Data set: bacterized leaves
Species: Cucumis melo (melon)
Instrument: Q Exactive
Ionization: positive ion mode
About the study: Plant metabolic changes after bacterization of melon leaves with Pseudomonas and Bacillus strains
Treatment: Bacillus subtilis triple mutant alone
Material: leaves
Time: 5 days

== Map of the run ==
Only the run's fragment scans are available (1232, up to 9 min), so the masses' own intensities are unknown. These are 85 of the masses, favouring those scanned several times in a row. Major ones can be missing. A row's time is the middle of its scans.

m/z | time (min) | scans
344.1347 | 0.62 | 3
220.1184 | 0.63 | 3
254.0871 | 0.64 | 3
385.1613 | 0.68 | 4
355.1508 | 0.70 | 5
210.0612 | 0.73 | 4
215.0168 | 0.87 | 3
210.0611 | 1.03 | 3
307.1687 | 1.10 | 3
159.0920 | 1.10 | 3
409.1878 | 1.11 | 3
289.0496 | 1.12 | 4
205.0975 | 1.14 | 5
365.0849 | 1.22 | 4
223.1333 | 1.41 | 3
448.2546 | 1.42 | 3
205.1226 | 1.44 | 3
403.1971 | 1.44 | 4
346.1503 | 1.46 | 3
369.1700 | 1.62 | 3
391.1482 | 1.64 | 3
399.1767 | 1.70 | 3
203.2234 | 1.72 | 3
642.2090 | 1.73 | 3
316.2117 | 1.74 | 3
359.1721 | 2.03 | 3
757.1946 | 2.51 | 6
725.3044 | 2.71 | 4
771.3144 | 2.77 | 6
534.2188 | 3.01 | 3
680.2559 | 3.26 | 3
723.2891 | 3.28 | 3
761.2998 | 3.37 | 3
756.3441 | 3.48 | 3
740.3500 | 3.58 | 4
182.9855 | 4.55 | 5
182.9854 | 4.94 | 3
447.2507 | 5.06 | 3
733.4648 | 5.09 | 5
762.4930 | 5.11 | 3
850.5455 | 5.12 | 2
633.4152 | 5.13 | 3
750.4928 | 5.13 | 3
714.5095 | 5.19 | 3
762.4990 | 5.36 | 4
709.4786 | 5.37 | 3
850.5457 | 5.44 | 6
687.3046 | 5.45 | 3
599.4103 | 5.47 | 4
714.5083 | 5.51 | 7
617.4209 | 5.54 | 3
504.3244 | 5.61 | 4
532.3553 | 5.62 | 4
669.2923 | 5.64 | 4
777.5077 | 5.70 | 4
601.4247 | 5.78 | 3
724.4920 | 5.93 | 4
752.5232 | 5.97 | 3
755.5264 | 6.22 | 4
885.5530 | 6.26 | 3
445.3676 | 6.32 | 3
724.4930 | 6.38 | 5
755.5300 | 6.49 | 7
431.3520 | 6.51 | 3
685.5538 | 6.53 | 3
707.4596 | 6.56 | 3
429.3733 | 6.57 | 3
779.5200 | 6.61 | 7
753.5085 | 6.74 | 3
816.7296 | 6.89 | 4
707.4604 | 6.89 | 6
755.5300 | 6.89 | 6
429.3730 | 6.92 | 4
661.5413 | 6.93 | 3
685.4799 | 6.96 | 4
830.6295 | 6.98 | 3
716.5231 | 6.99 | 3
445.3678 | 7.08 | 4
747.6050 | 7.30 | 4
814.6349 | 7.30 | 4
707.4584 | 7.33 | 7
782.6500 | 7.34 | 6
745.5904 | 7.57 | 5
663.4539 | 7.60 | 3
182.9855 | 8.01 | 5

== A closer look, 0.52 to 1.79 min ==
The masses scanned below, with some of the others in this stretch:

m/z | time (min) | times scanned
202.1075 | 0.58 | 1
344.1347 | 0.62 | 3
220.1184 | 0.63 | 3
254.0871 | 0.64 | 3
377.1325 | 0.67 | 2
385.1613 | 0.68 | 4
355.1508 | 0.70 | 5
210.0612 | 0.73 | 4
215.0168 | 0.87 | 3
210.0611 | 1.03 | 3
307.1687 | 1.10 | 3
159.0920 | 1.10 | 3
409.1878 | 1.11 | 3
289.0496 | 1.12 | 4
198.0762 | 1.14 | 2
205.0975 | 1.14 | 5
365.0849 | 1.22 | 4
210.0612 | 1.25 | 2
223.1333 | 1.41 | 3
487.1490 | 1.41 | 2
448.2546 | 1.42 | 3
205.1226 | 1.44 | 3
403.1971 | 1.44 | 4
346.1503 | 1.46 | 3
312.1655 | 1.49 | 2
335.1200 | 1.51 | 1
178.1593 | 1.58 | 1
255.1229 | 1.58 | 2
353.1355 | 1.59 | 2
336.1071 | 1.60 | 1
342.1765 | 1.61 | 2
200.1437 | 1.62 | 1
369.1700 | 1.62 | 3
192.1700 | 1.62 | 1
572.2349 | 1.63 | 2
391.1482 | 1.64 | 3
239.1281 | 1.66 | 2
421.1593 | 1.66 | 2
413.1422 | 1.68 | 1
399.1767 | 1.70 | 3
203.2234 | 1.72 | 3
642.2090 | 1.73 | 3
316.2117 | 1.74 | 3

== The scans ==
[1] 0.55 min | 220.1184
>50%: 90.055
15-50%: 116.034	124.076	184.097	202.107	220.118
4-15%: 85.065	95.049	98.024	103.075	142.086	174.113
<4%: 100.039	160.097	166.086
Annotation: Neutral formula C9H17NO5 ([M+H]+); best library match pantothenic acid, SMILES CC(C)(CO)C(O)C(=O)NCCC(=O)O.
Fragment ions:
- 220.118 precursor
- 202.107 C9H16NO4+ (H2O lost)
- 184.097 C9H14NO3+ (2 H2O lost)
- 174.113 C8H16NO3+ (CH2O2 lost)
- 166.086 C9H12NO2+ (3 H2O lost)
- 160.097 C7H14NO3+ (*CNC(=O)C(O)C(C)(C)CO)
- 142.086 C7H12NO2+ (C2H6O3 lost)
- 124.076 C7H10NO+
- 116.034 C4H6NO3+ (*C(=O)NCCC(=O)O)
- 103.075 C5H11O2+ (*C(O)C(C)(C)CO)
- 100.039 C4H6NO2+
- 98.024 C4H4NO2+
- 95.049 C6H7O+
- 90.055 C3H8NO2+
- 85.065 C5H9O+

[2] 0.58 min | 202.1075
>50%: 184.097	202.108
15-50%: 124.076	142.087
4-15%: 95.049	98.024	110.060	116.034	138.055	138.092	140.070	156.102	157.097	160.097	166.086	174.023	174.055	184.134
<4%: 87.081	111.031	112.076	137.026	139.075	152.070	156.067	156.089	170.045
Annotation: Appears at about the same time as scan 1, and the two masses fit one molecule, C9H17NO5, as [M+H]+ there and [M+H-H2O]+ here. The ion is then C9H16NO4+.
Fragment ions:
- 202.108 precursor
- 184.097 C9H14NO3+ (H2O lost)
- 166.086 C9H12NO2+ (2 H2O lost)
- 160.097 C7H14NO3+ (C2H2O lost)
- 156.102 C8H14NO2+ (CH2O2 lost)
- 156.067 C7H10NO3+ (C2H6O lost)
- 142.087 C7H12NO2+ (C2H4O2 lost)
- 140.070 C7H10NO2+ (C2H6O2 lost)
- 139.075 C8H11O2+ (CH5NO2 lost)
- 138.092 C8H12NO+ (CH2O2 + H2O lost)
- 138.055 C7H8NO2+
- 124.076 C7H10NO+ (C2H6O3 lost)
- 116.034 C4H6NO3+ (C5H10O lost)
- 112.076 C6H10NO+ (C3H6O3 lost)
- 110.060 C6H8NO+ (C3H8O3 lost)
- 98.024 C4H4NO2+
- 95.049 C6H7O+
- 87.081 C5H11O+

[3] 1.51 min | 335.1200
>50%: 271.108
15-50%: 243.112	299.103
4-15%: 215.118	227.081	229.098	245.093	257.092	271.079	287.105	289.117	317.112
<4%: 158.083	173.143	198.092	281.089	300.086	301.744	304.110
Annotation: Formula candidates: C17H17F2N2O3+ 0.78. If right, neutral C17H16F2N2O3, [M+H]+. Under C17H17F2N2O3+: assigned ions: 289.117 C16H15F2N2O+, 271.108 C15H15N2O3+, 257.092 C14H13N2O3+, 245.093 C13H13N2O3+, 243.112 C14H15N2O2+, 227.081 C13H11N2O2+.

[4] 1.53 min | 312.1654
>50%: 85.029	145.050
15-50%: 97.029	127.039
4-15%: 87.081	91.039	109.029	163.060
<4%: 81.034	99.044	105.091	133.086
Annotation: Likely formula C12H22O8 ([M+NH4]+, ion C12H26NO8+). (p = 1.00).
Fragment ions:
- 163.060 C6H11O5+
- 145.050 C6H9O4+
- 127.039 C6H7O3+
- 109.029 C6H5O2+
- 97.029 C5H5O2+
- 91.039 C3H7O3+
- 87.081 C5H11O+
- 85.029 C4H5O2+

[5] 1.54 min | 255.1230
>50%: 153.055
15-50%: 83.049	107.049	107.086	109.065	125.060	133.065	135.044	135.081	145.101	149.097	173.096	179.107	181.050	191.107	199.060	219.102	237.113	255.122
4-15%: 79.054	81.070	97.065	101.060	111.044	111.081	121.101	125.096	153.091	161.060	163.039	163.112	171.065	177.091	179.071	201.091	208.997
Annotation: Likely formula C13H18O5 ([M+H]+, ion C13H19O5+). (p = 0.94).
Fragment ions:
- 255.122 precursor
- 237.113 C13H17O4+ (H2O lost)
- 219.102 C13H15O3+ (2 H2O lost)
- 201.091 C13H13O2+ (3 H2O lost)
- 199.060 C9H11O5+ (C4H8 lost)
- 191.107 C12H15O2+ (CH2O2 + H2O lost)
- 181.050 C9H9O4+ (C4H10O lost)
- 179.107 C11H15O2+ (C2H4O3 lost)
- 179.071 C10H11O3+ (C3H8O2 lost)
- 177.091 C11H13O2+ (C2H6O3 lost)
- 173.096 C12H13O+
- 171.065 C8H11O4+ (C5H8O lost)
- 163.112 C11H15O+ (C2H4O4 lost)
- 161.060 C10H9O2+
- 153.091 C9H13O2+
- 153.055 C8H9O3+
- 149.097 C10H13O+
- 145.101 C11H13+
- 135.081 C9H11O+
- 135.044 C8H7O2+
- 133.065 C9H9O+
- 125.096 C8H13O+
- 125.060 C7H9O2+
- 121.101 C9H13+
- 111.081 C7H11O+
- 111.044 C6H7O2+
- 109.065 C7H9O+
- 107.086 C8H11+
- 107.049 C7H7O+
- 101.060 C5H9O2+
- 97.065 C6H9O+
- 83.049 C5H7O+
- 81.070 C6H9+
- 79.054 C6H7+

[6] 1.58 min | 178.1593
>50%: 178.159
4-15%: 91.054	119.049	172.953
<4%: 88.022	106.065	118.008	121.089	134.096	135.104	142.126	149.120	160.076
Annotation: Best ion formula, uncertain: C12H20N+.

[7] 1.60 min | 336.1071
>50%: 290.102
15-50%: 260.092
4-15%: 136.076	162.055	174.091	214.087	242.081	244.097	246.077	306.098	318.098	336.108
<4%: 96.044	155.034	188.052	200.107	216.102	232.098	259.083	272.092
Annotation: Likely formula C16H17NO7 ([M+H]+, ion C16H18NO7+). (p = 0.72).
Fragment ions:
- 336.108 precursor
- 318.098 C16H16NO6+ (H2O lost)
- 306.098 C15H16NO6+ (CH2O lost)
- 290.102 C15H16NO5+ (CH2O2 lost)
- 260.092 C14H14NO4+ (C2H4O3 lost)
- 246.077 C13H12NO4+ (C3H6O3 lost)
- 244.097 C14H14NO3+ (C2H4O4 lost)
- 242.081 C14H12NO3+ (C2H6O4 lost)
- 214.087 C13H12NO2+
- 174.091 C11H12NO+
- 162.055 C9H8NO2+
- 136.076 C8H10NO+
Chance of each structure for C16H17NO7 [M+H]+:
- 13% Salfredin A7, CC(C(=O)O)C1Cc2c(cc3c(c2O)CN(C(C)C(=O)O)C3=O)O1
- 3% CCN1C(=O)c2c(cc3c(c2O)OCO3)C2=CC(O)C(O)C(O)C21
- 84% something else

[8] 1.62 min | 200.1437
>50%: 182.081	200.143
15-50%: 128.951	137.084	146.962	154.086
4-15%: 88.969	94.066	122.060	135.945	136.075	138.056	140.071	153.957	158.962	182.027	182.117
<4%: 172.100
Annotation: Likely inorganic or metal-containing ion. A better scan would help confirm this. (p = 0.78)

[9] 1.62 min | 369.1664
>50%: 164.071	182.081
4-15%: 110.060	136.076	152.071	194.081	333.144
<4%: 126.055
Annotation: Best ion formula, uncertain: C17H25N2O7+. This ion alone may not settle the call. (p = 0.77).
Fragment ions:
- 333.144 C17H21N2O5+ (2 H2O lost)
- 194.081 C10H12NO3+
- 182.081 C9H12NO3+
- 164.071 C9H10NO2+
- 152.071 C8H10NO2+
- 136.076 C8H10NO+
- 110.060 C6H8NO+

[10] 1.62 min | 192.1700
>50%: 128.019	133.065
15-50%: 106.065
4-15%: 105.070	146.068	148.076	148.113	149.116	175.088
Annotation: Unassigned.

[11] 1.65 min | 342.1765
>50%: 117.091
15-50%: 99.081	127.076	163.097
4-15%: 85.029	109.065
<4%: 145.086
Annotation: Likely formula C13H24O9 ([M+NH4]+, ion C13H28NO9+). (p = 0.99).
Fragment ions:
- 163.097 C7H15O4+
- 127.076 C7H11O2+
- 117.091 C6H13O2+
- 109.065 C7H9O+
- 99.081 C6H11O+
- 85.029 C4H5O2+

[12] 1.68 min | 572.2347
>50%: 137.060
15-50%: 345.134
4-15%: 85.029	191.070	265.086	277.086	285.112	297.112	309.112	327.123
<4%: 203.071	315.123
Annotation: Likely formula C26H34O13 ([M+NH4]+, ion C26H38NO13+). (p = 1.00).
Fragment ions:
- 345.134 C19H21O6+
- 309.112 C19H17O4+
- 297.112 C18H17O4+
- 285.112 C17H17O4+
- 277.086 C18H13O3+
- 265.086 C17H13O3+
- 191.070 C11H11O3+
- 137.060 C8H9O2+
- 85.029 C4H5O2+
Chance of each structure for C26H34O13 [M+NH4]+:
- 6% COc1cc(C2OCC(O)(Cc3ccc(OC4OC(CO)C(O)C(O)C4O)c(OC)c3)C2(O)CO)ccc1O
- 4% COc1cc(CC2(O)COC(c3ccc(OC4OC(CO)C(O)C(O)C4O)c(OC)c3)C2(O)CO)ccc1O
- 90% something else

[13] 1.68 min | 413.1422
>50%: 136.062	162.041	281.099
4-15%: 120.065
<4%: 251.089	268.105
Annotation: [M+H]+ of C15H20N6O8, probably N6-Threonylcarbamoyladenosine, CC(O)C(NC(=O)Nc1ncnc2c1ncn2C1OC(CO)C(O)C1O)C(=O)O. (p = 0.76). Likely class: Purine nucleosides.
Fragment ions:
- 281.099 C10H13N6O4+ (*n1cnc2c(NC(=O)NC(C(=O)O)C(C)O)ncnc21)
- 162.041 C6H4N5O+
- 136.062 C5H6N5+ protonated adenine
- 120.065 C4H10NO3+ (*NC(C(=O)O)C(C)O)
Chance of each structure for C15H20N6O8 [M+H]+:
- 76% N6-Threonylcarbamoyladenosine, CC(O)C(NC(=O)Nc1ncnc2c1ncn2C1OC(CO)C(O)C1O)C(=O)O
- 24% something else

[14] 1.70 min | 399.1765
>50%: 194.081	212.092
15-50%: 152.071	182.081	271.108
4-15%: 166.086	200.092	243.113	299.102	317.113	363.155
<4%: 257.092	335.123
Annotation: Best ion formula, uncertain: C18H27N2O8+. (p = 0.84).
Fragment ions:
- 363.155 C18H23N2O6+ (2 H2O lost)
- 317.113 C16H17N2O5+
- 299.102 C16H15N2O4+
- 271.108 C15H15N2O3+
- 212.092 C10H14NO4+
- 200.092 C9H14NO4+
- 194.081 C10H12NO3+
- 182.081 C9H12NO3+
- 166.086 C9H12NO2+
- 152.071 C8H10NO2+

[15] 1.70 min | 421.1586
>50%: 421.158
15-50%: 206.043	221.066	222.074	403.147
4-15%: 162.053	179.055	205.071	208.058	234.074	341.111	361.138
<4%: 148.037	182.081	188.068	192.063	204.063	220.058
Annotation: Best ion formula, uncertain: C18H26N2NaO8+. (p = 0.60).
Fragment ions:
- 421.158 precursor
- 403.147 C18H24N2NaO7+ (H2O lost)
- 361.138 C16H22N2NaO6+ (C2H4O2 lost)
- 234.074 C10H13NNaO4+
- 222.074 C9H13NNaO4+
- 221.066 C8H13O7+
- 220.058 C9H11NNaO4+
- 208.058 C8H11NNaO4+
- 206.043 C8H9NNaO4+
- 205.071 C8H13O6+
- 204.063 C9H11NNaO3+
- 192.063 C8H11NNaO3+
- 188.068 C9H11NNaO2+
- 182.081 C9H12NO3+
- 179.055 C6H11O6+
- 162.053 C7H9NNaO2+

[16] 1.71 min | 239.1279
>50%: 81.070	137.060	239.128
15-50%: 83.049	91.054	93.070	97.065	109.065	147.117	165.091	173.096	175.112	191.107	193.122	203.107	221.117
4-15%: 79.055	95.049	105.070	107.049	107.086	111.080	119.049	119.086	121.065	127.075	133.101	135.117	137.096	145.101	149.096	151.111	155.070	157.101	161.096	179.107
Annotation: Likely formula C13H18O4 ([M+H]+, ion C13H19O4+). (p = 0.75).
Fragment ions:
- 239.128 precursor
- 221.117 C13H17O3+ (H2O lost)
- 203.107 C13H15O2+ (2 H2O lost)
- 193.122 C12H17O2+ (CH2O2 lost)
- 191.107 C12H15O2+ (CH4O2 lost)
- 179.107 C11H15O2+ (C2H4O2 lost)
- 175.112 C12H15O+ (CH2O2 + H2O lost)
- 173.096 C12H13O+
- 165.091 C10H13O2+ (C3H6O2 lost)
- 161.096 C11H13O+ (C2H6O3 lost)
- 157.101 C12H13+
- 155.070 C8H11O3+ (C5H8O lost)
- 151.111 C10H15O+ (C3H4O3 lost)
- 149.096 C10H13O+ (C3H6O3 lost)
- 147.117 C11H15+ (C2H4O4 lost)
- 145.101 C11H13+ (C2H6O4 lost)
- 137.096 C9H13O+
- 137.060 C8H9O2+
- 135.117 C10H15+
- 133.101 C10H13+
- 127.075 C7H11O2+
- 121.065 C8H9O+
- 119.086 C9H11+
- 119.049 C8H7O+
- 111.080 C7H11O+
- 109.065 C7H9O+
- 107.086 C8H11+
- 107.049 C7H7O+
- 105.070 C8H9+
- 97.065 C6H9O+
- 95.049 C6H7O+
- 93.070 C7H9+
- 91.054 C7H7+
- 83.049 C5H7O+
- 81.070 C6H9+
- 79.055 C6H7+

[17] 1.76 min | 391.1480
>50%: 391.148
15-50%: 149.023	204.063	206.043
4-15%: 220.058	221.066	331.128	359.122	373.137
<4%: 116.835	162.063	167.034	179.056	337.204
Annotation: Mass differences fit H2O to 373.137, CH4O to 359.122, C2H4O2 to 331.128.

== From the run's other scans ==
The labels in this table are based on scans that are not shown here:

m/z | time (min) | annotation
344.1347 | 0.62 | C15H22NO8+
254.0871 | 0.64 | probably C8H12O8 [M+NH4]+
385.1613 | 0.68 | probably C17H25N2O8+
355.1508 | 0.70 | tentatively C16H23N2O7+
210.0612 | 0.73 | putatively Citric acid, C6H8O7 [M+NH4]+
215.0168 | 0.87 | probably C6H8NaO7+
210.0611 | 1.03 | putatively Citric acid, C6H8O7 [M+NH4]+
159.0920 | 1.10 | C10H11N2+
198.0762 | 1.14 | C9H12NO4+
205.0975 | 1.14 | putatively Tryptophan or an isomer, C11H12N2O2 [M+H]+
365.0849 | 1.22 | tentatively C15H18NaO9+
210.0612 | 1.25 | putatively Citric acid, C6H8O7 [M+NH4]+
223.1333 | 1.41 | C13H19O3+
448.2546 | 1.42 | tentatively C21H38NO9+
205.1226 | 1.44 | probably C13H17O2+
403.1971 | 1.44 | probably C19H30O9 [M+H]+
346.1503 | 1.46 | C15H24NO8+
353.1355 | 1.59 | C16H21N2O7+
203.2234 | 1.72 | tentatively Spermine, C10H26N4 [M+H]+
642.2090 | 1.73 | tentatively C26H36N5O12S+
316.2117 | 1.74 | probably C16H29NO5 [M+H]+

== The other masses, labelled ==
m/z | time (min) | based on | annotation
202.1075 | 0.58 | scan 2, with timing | probably [M+H-H2O]+ of the molecule that gives 220.1184 (putatively pantothenic acid)
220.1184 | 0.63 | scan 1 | putatively pantothenic acid, C9H17NO5 [M+H]+
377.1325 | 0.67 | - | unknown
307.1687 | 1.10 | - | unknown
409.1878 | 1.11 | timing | probably [2M+H]+ of the molecule that gives 205.0975 (putatively Tryptophan or an isomer)
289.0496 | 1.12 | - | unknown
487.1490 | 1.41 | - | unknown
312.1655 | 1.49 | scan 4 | probably C12H22O8 [M+NH4]+
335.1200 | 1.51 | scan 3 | unknown
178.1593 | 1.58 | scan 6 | tentatively C12H20N+
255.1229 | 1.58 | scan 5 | probably C13H18O5 [M+H]+
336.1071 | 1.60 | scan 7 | probably C16H17NO7 [M+H]+
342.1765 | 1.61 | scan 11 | probably C13H24O9 [M+NH4]+
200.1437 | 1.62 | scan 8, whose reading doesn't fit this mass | unknown
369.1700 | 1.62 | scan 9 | tentatively C17H25N2O7+
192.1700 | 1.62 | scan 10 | unknown
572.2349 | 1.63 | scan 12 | probably C26H34O13 [M+NH4]+
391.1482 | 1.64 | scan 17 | unknown
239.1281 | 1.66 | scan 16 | probably C13H18O4 [M+H]+
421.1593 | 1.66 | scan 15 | tentatively C18H26N2NaO8+
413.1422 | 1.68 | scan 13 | likely N6-Threonylcarbamoyladenosine, C15H20N6O8 [M+H]+
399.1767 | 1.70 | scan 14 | tentatively C18H27N2O8+

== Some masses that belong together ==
- At 0.63 min, 2 masses probably come from one molecule, putatively pantothenic acid (C9H17NO5): 220.1184 [M+H]+ and 202.1075 [M+H-H2O]+.
- At 1.14 min, 2 masses probably come from one molecule, putatively Tryptophan or an isomer (C11H12N2O2): 205.0975 [M+H]+ and 409.1878 [2M+H]+.